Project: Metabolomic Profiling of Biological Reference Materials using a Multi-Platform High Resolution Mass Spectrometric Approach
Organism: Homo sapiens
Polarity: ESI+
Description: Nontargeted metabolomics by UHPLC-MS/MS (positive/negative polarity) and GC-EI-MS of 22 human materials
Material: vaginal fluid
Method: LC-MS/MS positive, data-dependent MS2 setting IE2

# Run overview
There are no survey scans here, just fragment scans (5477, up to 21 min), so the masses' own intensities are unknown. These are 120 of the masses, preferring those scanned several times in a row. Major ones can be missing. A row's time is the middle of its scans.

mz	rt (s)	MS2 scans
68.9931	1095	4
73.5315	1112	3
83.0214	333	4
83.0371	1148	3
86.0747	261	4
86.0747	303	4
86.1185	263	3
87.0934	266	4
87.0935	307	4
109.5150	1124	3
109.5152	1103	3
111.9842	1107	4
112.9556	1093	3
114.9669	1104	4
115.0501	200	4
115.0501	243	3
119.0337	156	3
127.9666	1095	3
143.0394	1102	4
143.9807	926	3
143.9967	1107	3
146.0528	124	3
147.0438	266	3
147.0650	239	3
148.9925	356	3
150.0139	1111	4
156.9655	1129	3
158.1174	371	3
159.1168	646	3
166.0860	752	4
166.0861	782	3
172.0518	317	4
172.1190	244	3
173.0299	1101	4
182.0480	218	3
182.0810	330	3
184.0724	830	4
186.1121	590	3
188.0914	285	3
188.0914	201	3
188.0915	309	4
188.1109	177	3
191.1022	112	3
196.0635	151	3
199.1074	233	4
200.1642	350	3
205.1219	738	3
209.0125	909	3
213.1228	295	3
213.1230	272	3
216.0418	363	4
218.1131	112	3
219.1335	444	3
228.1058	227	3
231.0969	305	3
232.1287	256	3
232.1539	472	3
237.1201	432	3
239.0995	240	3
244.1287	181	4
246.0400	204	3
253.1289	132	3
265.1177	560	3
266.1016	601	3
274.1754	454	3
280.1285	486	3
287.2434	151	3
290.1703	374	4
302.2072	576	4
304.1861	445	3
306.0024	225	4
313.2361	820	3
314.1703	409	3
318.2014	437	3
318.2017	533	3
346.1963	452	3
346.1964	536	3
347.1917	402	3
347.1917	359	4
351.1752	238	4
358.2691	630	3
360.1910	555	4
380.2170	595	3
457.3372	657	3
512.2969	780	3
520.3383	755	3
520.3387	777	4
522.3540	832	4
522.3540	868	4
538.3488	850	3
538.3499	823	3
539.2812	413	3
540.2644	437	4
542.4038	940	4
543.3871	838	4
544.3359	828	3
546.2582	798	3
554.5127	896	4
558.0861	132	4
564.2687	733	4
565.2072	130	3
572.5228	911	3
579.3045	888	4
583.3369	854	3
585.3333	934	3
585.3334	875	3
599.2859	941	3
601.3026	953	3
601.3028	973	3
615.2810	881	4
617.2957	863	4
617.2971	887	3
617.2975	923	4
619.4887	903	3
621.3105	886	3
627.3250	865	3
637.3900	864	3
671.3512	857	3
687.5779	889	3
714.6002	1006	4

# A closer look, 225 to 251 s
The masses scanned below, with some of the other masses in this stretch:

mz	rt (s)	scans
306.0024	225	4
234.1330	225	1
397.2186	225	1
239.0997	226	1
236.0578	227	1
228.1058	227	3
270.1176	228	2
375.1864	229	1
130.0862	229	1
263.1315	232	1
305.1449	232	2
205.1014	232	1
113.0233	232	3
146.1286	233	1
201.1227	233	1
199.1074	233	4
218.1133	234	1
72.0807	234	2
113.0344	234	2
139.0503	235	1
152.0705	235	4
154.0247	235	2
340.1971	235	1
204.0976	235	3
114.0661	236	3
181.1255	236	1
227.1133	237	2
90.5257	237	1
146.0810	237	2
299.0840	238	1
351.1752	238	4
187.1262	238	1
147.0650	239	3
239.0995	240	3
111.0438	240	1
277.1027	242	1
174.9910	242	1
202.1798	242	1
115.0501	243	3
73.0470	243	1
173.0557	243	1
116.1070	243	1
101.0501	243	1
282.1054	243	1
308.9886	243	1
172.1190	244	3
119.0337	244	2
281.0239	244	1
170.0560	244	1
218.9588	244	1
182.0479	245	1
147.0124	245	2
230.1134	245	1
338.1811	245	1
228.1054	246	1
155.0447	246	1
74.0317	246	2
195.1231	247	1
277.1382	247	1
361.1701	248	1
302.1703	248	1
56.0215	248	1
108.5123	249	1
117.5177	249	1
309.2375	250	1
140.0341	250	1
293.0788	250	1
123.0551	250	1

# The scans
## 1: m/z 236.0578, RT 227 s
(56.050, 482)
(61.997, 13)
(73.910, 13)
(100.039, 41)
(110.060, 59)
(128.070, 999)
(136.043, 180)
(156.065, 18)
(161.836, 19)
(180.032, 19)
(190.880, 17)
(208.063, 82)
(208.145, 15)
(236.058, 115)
Formula candidates: C8H14NO5S+, score 0.77; C10H11N3O2P+, score 0.20. The first would be C8H13NO5S as [M+H]+. Under C8H14NO5S+: fragment formulas: 208.063 C7H14NO4S+, 136.043 C4H10NO2S+, 128.070 C6H10NO2+, 110.060 C6H8NO+, 100.039 C4H6NO2+, 56.050 C3H6N+. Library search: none.

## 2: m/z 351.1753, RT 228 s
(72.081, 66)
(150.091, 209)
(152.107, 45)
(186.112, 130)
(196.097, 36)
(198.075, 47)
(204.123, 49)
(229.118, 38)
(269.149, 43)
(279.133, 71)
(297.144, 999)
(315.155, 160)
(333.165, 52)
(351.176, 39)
Likely formula C14H26N2O8 ([M+H]+, ion C14H27N2O8+). Estimated probability 0.86.
Peaks: 351.176 C14H27N2O8+ precursor; 333.165 C14H25N2O7+ (H2O lost); 315.155 C14H23N2O6+ (2 H2O lost); 297.144 C14H21N2O5+ (3 H2O lost); 279.133 C14H19N2O4+; 269.149 C13H21N2O4+; 204.123 C9H18NO4+; 186.112 C9H16NO3+; 152.107 C9H14NO+; 150.091 C9H12NO+; 72.081 C4H10N+

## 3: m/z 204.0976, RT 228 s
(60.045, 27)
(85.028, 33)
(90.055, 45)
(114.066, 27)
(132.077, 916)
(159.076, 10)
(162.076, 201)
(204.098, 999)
Likely formula C7H13N3O4 ([M+H]+, ion C7H14N3O4+). Estimated probability 0.94.
Peaks: 204.098 C7H14N3O4+ precursor; 162.076 C6H12NO4+ (CH2N2 lost); 132.077 C4H10N3O2+ (C3H4O2 lost); 90.055 C3H8NO2+
Possible structures for C7H13N3O4 [M+H]+ (probability): 0.45 2-[2-[carbamimidoyl(methyl)amino]acetyl]oxypropanoic acid, CC(OC(=O)CN(C)C(=N)N)C(=O)O; 0.04 [2-[carbamimidoyl(methyl)amino]acetyl] 2-hydroxypropanoate, CC(O)C(=O)OC(=O)CN(C)C(=N)N; 0.51 none of these

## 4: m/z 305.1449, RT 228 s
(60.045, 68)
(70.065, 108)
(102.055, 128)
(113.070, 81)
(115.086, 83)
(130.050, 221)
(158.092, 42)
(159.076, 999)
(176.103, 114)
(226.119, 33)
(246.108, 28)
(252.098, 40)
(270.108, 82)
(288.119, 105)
Likely formula C11H20N4O6 ([M+H]+, ion C11H21N4O6+). Estimated probability 0.99.
Peaks: 288.119 C11H18N3O6+ (NH3 lost); 270.108 C11H16N3O5+ (H2O + NH3 lost); 252.098 C11H14N3O4+ (2 H2O + NH3 lost); 176.103 C6H14N3O3+; 159.076 C6H11N2O3+; 158.092 C6H12N3O2+; 130.050 C5H8NO3+; 115.086 C5H11N2O+; 113.070 C5H9N2O+; 102.055 C4H8NO2+; 70.065 C4H8N+; 60.045 C2H6NO+
Possible structures for C11H20N4O6 [M+H]+ (probability): 0.15 CC(=O)NC(CO)C(=O)NC(CCCNC(N)=O)C(=O)O (in silico); 0.07 gamma-glutamylcitrulline, NC(=O)NCCCC(NC(=O)CCC(N)C(=O)O)C(=O)O; 0.78 none of these

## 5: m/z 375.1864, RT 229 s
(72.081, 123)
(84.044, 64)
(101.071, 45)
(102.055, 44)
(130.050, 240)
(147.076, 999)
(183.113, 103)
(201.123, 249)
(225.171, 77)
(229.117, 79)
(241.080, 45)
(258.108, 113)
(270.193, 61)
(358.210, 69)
[M+H]+ of C15H26N4O7; a weak lead is Leu-Asp-Gln, CC(C)CC(N)C(=O)NC(CC(=O)O)C(=O)NC(CCC(N)=O)C(=O)O or something close to it. Estimated probability 0.51.
Peaks: 258.108 C10H16N3O5+; 225.171 C11H21N4O+; 201.123 C9H17N2O3+; 183.113 C9H15N2O2+; 147.076 C5H11N2O3+; 130.050 C5H8NO3+; 102.055 C4H8NO2+; 101.071 C4H9N2O+; 84.044 C4H6NO+; 72.081 C4H10N+

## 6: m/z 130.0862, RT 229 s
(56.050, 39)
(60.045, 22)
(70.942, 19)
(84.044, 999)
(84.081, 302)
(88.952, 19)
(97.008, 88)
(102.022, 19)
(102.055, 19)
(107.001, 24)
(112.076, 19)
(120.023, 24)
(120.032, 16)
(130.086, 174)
Ion formula C6H12NO2+; adduct and structure open. Estimated probability 1.00.
Peaks: 130.086 C6H12NO2+ precursor; 84.081 C5H10N+ (CH2O2 lost); 84.044 C4H6NO+ (C2H6O lost)

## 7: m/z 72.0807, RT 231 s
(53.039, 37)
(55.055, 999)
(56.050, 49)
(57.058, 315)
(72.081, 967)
Ion formula C4H10N+; adduct and structure open. Estimated probability 1.00.
Peaks: 72.081 C4H10N+ precursor; 56.050 C3H6N+ (CH4 lost); 55.055 C4H7+ (NH3 lost)

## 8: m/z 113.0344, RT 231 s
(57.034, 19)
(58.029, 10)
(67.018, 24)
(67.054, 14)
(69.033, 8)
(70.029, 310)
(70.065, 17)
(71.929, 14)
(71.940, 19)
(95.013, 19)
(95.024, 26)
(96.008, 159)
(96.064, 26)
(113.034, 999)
Neutral formula C4H4N2O2 ([M+H]+); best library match Uracil, SMILES O=c1cc[nH]c(=O)[nH]1.
Peaks: 113.034 C4H5N2O2+ precursor; 96.008 C4H2NO2+ (NH3 lost); 95.024 C4H3N2O+ (H2O lost); 70.029 C3H4NO+ (HNCO lost)

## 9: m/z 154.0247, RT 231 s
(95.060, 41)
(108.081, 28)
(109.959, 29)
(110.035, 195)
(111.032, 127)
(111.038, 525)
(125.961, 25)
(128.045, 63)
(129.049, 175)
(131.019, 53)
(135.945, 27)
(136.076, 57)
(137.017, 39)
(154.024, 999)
Best ion formula, uncertain: C5H4N3O3+. This spectrum alone may not be enough to confirm it.

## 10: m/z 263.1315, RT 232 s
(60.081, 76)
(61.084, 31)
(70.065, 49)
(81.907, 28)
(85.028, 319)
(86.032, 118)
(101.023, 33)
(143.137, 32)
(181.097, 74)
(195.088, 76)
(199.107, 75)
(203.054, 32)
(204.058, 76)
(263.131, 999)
A weak lead: CAR 4:1;O2, C11H19NO6, [M+H]+. The selected precursor is its M+1 isotope peak. Estimated probability 0.54.

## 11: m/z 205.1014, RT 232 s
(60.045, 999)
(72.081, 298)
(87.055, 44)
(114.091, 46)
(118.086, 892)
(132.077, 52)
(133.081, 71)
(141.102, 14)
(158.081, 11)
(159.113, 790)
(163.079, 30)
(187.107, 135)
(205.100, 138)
Fragments with one fitting formula: 159.113 C7H15N2O2+, 118.086 C5H12NO2+, 72.081 C4H10N+, 60.045 C2H6NO+. No formula scored well. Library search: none.

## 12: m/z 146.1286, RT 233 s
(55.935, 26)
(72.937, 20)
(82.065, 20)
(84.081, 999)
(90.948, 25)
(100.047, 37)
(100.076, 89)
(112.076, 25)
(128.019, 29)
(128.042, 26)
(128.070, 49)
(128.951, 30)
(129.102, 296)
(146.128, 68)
Likely formula C6H15N3O ([M+H]+, ion C6H16N3O+). Estimated probability 0.97. Likely class: Carboxylic acids and derivatives.
Peaks: 146.128 C6H16N3O+ precursor; 129.102 C6H13N2O+ (NH3 lost); 100.076 C5H10NO+ (CH6N2 lost); 84.081 C5H10N+ (CH6N2O lost)
Possible structures for C6H15N3O [M+H]+ (probability): 0.48 Lysinamide, NCCCCC(N)C(N)=O; 0.52 none of these

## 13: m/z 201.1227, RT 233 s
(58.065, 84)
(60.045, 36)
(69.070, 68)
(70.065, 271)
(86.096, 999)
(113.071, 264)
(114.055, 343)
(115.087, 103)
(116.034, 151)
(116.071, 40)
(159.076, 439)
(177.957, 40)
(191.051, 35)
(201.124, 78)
Ion formula C9H17N2O3+; adduct and structure open. Estimated probability 0.94.
Peaks: 201.124 C9H17N2O3+ precursor; 159.076 C6H11N2O3+ (C3H6 lost); 116.034 C4H6NO3+ (C5H11N lost); 115.087 C5H11N2O+ (C4H6O2 lost); 114.055 C5H8NO2+ (C4H9NO lost); 113.071 C5H9N2O+ (C4H8O2 lost); 86.096 C5H12N+; 70.065 C4H8N+; 69.070 C5H9+; 58.065 C3H8N+

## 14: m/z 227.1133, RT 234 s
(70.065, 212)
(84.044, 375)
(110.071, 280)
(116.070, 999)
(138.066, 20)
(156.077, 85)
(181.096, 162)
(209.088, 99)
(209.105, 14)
Likely formula C9H14N4O3 ([M+H]+, ion C9H15N4O3+). Estimated probability 0.97.
Peaks: 156.077 C6H10N3O2+ (C3H5NO lost); 116.070 C5H10NO2+; 110.071 C5H8N3+; 84.044 C4H6NO+; 70.065 C4H8N+
Possible structures for C9H14N4O3 [M+H]+ (probability): 0.27 Alanylhistidine, CC(N)C(=O)NC(Cc1cnc[nH]1)C(=O)O; 0.03 Carnosine, NCCC(=O)NC(Cc1cnc[nH]1)C(=O)O; 0.70 none of these

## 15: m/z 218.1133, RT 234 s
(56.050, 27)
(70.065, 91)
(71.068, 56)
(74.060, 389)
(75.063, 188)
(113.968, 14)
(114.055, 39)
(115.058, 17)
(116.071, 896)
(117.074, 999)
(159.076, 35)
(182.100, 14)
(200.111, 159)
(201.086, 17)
Fragments with one fitting formula: 116.071 C5H10NO2+, 74.060 C3H8NO+, 70.065 C4H8N+. No formula scored well. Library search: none.

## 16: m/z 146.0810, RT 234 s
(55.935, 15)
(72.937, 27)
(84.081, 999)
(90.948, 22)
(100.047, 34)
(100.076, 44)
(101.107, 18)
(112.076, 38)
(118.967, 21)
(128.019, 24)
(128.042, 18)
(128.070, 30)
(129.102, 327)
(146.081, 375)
Likely formula C6H11NO3 ([M+H]+, ion C6H12NO3+). Estimated probability 0.82.
Peaks: 146.081 C6H12NO3+ precursor; 100.076 C5H10NO+ (CH2O2 lost); 84.081 C5H10N+ (CH2O3 lost)

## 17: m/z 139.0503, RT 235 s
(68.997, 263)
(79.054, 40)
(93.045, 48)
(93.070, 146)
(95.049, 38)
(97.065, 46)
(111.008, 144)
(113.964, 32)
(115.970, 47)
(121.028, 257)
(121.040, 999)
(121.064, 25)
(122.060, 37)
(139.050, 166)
Likely formula C6H6N2O2 ([M+H]+, ion C6H7N2O2+). Estimated probability 0.98.
Peaks: 139.050 C6H7N2O2+ precursor; 121.040 C6H5N2O+ (H2O lost); 93.045 C5H5N2+ (CH2O2 lost); 68.997 C3HO2+ (C3H6N2 lost)
Possible structures for C6H6N2O2 [M+H]+ (probability): 0.27 2-aminonicotinic acid, Nc1ncccc1C(=O)O; 0.11 Urocanic acid, O=C(O)C=Cc1cnc[nH]1; 0.04 2-methanimidoyl-1H-pyrrole-3-carboxylic acid, N=Cc1[nH]ccc1C(=O)O; 0.03 1H-diazepine-5-carboxylic acid, O=C(O)C1=CC=NNC=C1; 0.55 none of these

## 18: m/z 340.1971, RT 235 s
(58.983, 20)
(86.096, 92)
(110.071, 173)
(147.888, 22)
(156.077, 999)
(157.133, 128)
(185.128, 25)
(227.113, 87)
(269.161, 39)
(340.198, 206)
Likely formula C15H25N5O4 ([M+H]+, ion C15H26N5O4+). Estimated probability 0.99.
Peaks: 340.198 C15H26N5O4+ precursor; 227.113 C9H15N4O3+; 157.133 C8H17N2O+; 156.077 C6H10N3O2+; 110.071 C5H8N3+; 86.096 C5H12N+

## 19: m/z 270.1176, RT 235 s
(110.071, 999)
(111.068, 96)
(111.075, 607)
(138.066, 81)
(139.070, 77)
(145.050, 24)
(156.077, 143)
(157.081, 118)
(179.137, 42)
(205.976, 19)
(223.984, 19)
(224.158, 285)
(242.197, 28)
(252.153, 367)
Best ion formula, uncertain: C9H20NO8+. This ion alone may not settle the call.

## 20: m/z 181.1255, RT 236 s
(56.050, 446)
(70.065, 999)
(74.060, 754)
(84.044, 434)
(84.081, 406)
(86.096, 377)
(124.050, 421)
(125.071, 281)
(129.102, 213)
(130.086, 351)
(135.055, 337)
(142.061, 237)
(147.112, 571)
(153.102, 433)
No formula scored well. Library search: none.

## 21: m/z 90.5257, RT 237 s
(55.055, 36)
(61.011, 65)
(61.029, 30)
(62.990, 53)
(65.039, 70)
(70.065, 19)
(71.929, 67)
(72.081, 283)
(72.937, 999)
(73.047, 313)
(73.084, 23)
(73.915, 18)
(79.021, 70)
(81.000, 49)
No formula scored well. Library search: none.

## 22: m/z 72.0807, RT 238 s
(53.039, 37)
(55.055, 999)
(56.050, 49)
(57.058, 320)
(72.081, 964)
Ion formula C4H10N+; adduct and structure open. Estimated probability 1.00.
Peaks: 72.081 C4H10N+ precursor; 56.050 C3H6N+ (CH4 lost); 55.055 C4H7+ (NH3 lost)

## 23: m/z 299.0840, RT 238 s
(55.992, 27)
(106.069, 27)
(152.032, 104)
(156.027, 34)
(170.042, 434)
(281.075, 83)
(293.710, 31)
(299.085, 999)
[M+Na]+ of C10H16N2O7; best candidate, uncertain: .gamma.-Glutamyl-L-glutamic Acid, NC(CCC(=O)NC(CCC(=O)O)C(=O)O)C(=O)O. Estimated probability 0.65.
Peaks: 299.085 C10H16N2NaO7+ precursor; 281.075 C10H14N2NaO6+ (H2O lost); 170.042 C5H9NNaO4+; 156.027 C4H7NNaO4+; 152.032 C5H7NNaO3+
Possible structures for C10H16N2O7 [M+Na]+ (probability): 0.65 .gamma.-Glutamyl-L-glutamic Acid, NC(CCC(=O)NC(CCC(=O)O)C(=O)O)C(=O)O; 0.23 Glu-glu, NC(CCC(=O)O)C(=O)NC(CCC(=O)O)C(=O)O; 0.12 none of these

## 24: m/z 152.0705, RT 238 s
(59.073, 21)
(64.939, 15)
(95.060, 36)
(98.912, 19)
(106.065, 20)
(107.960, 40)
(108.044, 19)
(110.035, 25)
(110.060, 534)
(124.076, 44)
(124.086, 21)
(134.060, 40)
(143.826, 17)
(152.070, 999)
Likely Acetaminophen, CC(=O)Nc1ccc(O)cc1 (C8H9NO2, [M+H]+). Estimated probability 0.71.
Peaks: 152.070 C8H10NO2+ precursor; 134.060 C8H8NO+ (H2O lost); 124.076 C7H10NO+ (CO lost); 110.060 C6H8NO+ (C2H2O lost)
Possible structures for C8H9NO2 [M+H]+ (probability): 0.71 Acetaminophen, CC(=O)Nc1ccc(O)cc1; 0.29 none of these

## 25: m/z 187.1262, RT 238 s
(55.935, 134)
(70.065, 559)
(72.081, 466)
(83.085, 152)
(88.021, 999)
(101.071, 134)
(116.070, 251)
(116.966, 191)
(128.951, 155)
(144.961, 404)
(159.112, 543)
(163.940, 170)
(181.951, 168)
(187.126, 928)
Best ion formula, uncertain: C9H19N2S+. This scan alone may not settle the call.

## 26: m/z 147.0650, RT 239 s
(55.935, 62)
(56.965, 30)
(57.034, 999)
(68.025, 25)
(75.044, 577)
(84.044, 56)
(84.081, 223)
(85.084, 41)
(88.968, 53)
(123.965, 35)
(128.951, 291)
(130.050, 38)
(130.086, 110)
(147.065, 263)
Fragments with one fitting formula: 84.081 C5H10N+, 84.044 C4H6NO+, 75.044 C3H7O2+, 57.034 C3H5O+. Often a marker: 84.081 (lysine or pipecolate immonium); isomers are possible. No formula scored well. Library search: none.

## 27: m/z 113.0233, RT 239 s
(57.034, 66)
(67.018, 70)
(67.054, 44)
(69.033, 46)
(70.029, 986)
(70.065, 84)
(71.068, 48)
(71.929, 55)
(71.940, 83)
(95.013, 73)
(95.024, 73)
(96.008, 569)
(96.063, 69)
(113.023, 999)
Ion formula C5H5O3+; adduct and structure open. This scan alone may not settle the call.

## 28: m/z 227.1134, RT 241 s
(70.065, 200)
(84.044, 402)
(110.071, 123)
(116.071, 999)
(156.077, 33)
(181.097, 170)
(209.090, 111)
Likely formula C9H14N4O3 ([M+H]+, ion C9H15N4O3+). Estimated probability 0.97.
Peaks: 116.071 C5H10NO2+; 110.071 C5H8N3+; 84.044 C4H6NO+; 70.065 C4H8N+
Possible structures for C9H14N4O3 [M+H]+ (probability): 0.27 Alanylhistidine, CC(N)C(=O)NC(Cc1cnc[nH]1)C(=O)O; 0.03 Carnosine, NCCC(=O)NC(Cc1cnc[nH]1)C(=O)O; 0.70 none of these

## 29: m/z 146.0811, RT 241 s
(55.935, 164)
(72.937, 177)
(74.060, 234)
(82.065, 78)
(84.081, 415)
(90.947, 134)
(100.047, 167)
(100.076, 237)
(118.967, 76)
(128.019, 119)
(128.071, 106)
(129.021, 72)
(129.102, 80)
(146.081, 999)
Ion formula C6H12NO3+; adduct and structure open. Estimated probability 0.99.
Peaks: 146.081 C6H12NO3+ precursor; 128.071 C6H10NO2+ (H2O lost); 100.076 C5H10NO+ (CH2O2 lost); 84.081 C5H10N+ (CH2O3 lost); 82.065 C5H8N+ (CH2O2 + H2O lost); 74.060 C3H8NO+ (C3H4O2 lost)
Possible structures for C6H11NO3 [M+H]+ (probability): 0.04 O=C(O)C1CCC(O)CN1; 0.04 4-hydroxy-5-methylpyrrolidine-3-carboxylic acid, CC1NCC(C(=O)O)C1O; 0.03 3,4-dihydroxy-3,5-dimethylpyrrolidin-2-one, CC1NC(=O)C(C)(O)C1O; 0.89 none of these

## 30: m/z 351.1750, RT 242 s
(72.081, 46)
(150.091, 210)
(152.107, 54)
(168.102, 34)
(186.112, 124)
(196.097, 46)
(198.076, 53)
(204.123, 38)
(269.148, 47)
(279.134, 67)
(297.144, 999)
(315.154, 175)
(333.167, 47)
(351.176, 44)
Likely formula C14H26N2O8 ([M+H]+, ion C14H27N2O8+). Estimated probability 0.86. Likely class: Carboxylic acids and derivatives.
Peaks: 351.176 C14H27N2O8+ precursor; 315.154 C14H23N2O6+ (2 H2O lost); 297.144 C14H21N2O5+ (3 H2O lost); 279.134 C14H19N2O4+; 269.148 C13H21N2O4+; 186.112 C9H16NO3+; 152.107 C9H14NO+; 150.091 C9H12NO+; 72.081 C4H10N+

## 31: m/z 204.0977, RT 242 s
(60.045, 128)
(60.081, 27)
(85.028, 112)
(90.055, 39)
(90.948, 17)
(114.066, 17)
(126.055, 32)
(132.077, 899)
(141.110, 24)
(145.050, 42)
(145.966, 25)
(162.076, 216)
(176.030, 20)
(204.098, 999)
Likely formula C7H13N3O4 ([M+H]+, ion C7H14N3O4+). Estimated probability 0.93. Likely class: Carboxylic acids and derivatives.
Peaks: 204.098 C7H14N3O4+ precursor; 162.076 C6H12NO4+ (CH2N2 lost); 145.050 C6H9O4+ (CH5N3 lost); 132.077 C4H10N3O2+ (C3H4O2 lost); 90.055 C3H8NO2+; 85.028 C4H5O2+; 60.045 C2H6NO+
Possible structures for C7H13N3O4 [M+H]+ (probability): 0.45 2-[2-[carbamimidoyl(methyl)amino]acetyl]oxypropanoic acid, CC(OC(=O)CN(C)C(=N)N)C(=O)O; 0.04 [2-[carbamimidoyl(methyl)amino]acetyl] 2-hydroxypropanoate, CC(O)C(=O)OC(=O)CN(C)C(=N)N; 0.51 none of these

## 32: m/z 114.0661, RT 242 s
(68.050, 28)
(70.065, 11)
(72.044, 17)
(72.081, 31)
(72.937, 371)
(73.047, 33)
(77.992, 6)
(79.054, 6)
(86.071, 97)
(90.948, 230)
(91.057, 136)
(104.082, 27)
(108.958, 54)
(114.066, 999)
Ion formula C4H8N3O+; adduct and structure open. This scan alone may not settle the call.

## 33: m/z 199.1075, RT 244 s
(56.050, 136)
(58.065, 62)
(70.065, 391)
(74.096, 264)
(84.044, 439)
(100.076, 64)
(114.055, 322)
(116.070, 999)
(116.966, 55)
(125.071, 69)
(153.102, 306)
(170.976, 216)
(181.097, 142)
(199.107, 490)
Ion formula C9H15N2O3+; adduct and structure open. Estimated probability 1.00.
Peaks: 199.107 C9H15N2O3+ precursor; 181.097 C9H13N2O2+ (H2O lost); 153.102 C8H13N2O+ (CH2O2 lost); 125.071 C6H9N2O+ (C3H6O2 lost); 116.070 C5H10NO2+ (C4H5NO lost); 114.055 C5H8NO2+ (C4H7NO lost); 100.076 C5H10NO+ (C4H5NO2 lost); 84.044 C4H6NO+; 74.096 C4H12N+; 70.065 C4H8N+; 58.065 C3H8N+; 56.050 C3H6N+
Possible structures (probability): 0.05 NC1(C(=O)N2CCCC2C(=O)O)CC1 as [M+H]+; 0.04 CC=C(N)C(=O)N1CCCC1C(=O)O as [M+H]+ (in silico); 0.03 H-thr-pro-oh, CC(O)C(N)C(=O)N1CCCC1C(=O)O as [M+H-H2O]+; 0.88 none of these

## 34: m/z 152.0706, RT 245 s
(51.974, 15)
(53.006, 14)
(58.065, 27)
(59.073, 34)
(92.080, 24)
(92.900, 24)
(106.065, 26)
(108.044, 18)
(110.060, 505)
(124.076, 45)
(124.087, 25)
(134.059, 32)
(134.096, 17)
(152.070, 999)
Ion formula C8H10NO2+; adduct and structure open. Estimated probability 1.00.
Peaks: 152.070 C8H10NO2+ precursor; 134.059 C8H8NO+ (H2O lost); 124.076 C7H10NO+ (CO lost); 110.060 C6H8NO+ (C2H2O lost); 106.065 C7H8N+ (CH2O2 lost)

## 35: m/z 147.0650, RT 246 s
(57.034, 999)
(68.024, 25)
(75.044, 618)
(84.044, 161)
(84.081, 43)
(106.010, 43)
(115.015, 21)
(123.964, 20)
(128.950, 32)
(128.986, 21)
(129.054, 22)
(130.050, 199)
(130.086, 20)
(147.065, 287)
Ion formula C6H11O4+; adduct and structure open. Estimated probability 0.99.
Peaks: 147.065 C6H11O4+ precursor; 75.044 C3H7O2+ (C3H4O2 lost); 57.034 C3H5O+ (C3H6O3 lost)

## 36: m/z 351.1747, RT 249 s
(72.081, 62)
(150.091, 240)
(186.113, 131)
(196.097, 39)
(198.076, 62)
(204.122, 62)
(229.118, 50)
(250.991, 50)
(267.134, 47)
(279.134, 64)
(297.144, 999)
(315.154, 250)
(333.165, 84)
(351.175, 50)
Likely formula C14H26N2O8 ([M+H]+, ion C14H27N2O8+). Estimated probability 0.85.
Peaks: 351.175 C14H27N2O8+ precursor; 333.165 C14H25N2O7+ (H2O lost); 315.154 C14H23N2O6+ (2 H2O lost); 297.144 C14H21N2O5+ (3 H2O lost); 279.134 C14H19N2O4+; 267.134 C13H19N2O4+; 229.118 C10H17N2O4+; 204.122 C9H18NO4+; 186.113 C9H16NO3+; 150.091 C9H12NO+; 72.081 C4H10N+

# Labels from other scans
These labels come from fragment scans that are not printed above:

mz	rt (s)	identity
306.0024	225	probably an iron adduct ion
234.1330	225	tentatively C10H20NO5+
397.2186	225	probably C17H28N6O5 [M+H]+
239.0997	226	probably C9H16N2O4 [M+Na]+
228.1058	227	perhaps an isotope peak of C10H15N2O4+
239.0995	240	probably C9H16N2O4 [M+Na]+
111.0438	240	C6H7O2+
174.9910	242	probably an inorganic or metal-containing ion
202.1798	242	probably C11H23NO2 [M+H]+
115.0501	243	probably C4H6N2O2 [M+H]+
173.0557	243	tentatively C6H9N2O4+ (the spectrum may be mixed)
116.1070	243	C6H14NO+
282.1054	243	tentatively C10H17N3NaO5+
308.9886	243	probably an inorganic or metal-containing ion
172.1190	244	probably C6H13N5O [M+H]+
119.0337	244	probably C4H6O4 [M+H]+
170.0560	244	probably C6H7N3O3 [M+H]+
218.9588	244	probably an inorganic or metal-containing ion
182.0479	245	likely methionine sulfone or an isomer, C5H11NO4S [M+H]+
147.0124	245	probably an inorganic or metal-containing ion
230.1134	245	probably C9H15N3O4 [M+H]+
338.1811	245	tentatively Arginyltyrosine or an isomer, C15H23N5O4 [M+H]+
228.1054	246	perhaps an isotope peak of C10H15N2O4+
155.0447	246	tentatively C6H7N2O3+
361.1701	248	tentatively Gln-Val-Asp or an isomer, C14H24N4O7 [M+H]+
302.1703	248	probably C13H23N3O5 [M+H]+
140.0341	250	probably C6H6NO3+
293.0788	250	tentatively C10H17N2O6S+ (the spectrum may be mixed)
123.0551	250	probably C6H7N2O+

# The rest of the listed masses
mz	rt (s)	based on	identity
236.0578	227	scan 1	not assigned
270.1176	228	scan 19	tentatively C9H20NO8+
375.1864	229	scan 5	tentatively Leu-Asp-Gln or an isomer, C15H26N4O7 [M+H]+
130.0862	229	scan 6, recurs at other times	C6H12NO2+ (perhaps background, or a peak's tail)
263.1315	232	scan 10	perhaps an isotope peak of C11H20NO6+
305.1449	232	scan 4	probably C11H20N4O6 [M+H]+
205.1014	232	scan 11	not assigned
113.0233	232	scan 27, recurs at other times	probably C5H5O3+ (perhaps background, or a peak's tail)
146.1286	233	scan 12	probably C6H15N3O [M+H]+
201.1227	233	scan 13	C9H17N2O3+
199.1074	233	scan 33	C9H15N2O3+
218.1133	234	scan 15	not assigned
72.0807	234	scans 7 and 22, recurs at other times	C4H10N+ (perhaps background, or a peak's tail)
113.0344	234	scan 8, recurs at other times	putatively Uracil, C4H4N2O2 [M+H]+ (perhaps background, or a peak's tail)
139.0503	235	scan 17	probably C6H6N2O2 [M+H]+
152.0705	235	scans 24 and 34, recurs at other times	likely Acetaminophen, C8H9NO2 [M+H]+ (perhaps background, or a peak's tail)
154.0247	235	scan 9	tentatively C5H4N3O3+
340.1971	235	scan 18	probably C15H25N5O4 [M+H]+
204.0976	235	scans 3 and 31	probably C7H13N3O4 [M+H]+
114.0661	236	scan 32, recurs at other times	probably C4H8N3O+ (perhaps background, or a peak's tail)
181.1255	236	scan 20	not assigned
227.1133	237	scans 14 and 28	probably C9H14N4O3 [M+H]+
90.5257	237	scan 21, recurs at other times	not assigned (perhaps background, or a peak's tail)
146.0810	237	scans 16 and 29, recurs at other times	probably C6H11NO3 [M+H]+ (perhaps background, or a peak's tail)
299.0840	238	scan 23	tentatively .gamma.-Glutamyl-L-glutamic Acid, C10H16N2O7 [M+Na]+
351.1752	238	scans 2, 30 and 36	probably C14H26N2O8 [M+H]+
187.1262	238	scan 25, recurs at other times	tentatively C9H19N2S+ (perhaps background, or a peak's tail)
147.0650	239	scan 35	C6H11O4+
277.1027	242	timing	probably [M+H]+ of the molecule that gives 299.0840 (tentatively .gamma.-Glutamyl-L-glutamic Acid)
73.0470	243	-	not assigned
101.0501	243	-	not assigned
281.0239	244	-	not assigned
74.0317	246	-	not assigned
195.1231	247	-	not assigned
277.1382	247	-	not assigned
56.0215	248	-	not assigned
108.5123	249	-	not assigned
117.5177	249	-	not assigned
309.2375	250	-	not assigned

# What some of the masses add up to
- At 238 s, 2 masses probably come from one molecule, tentatively .gamma.-Glutamyl-L-glutamic Acid (C10H16N2O7): 299.0840 [M+Na]+ and 277.1027 [M+H]+.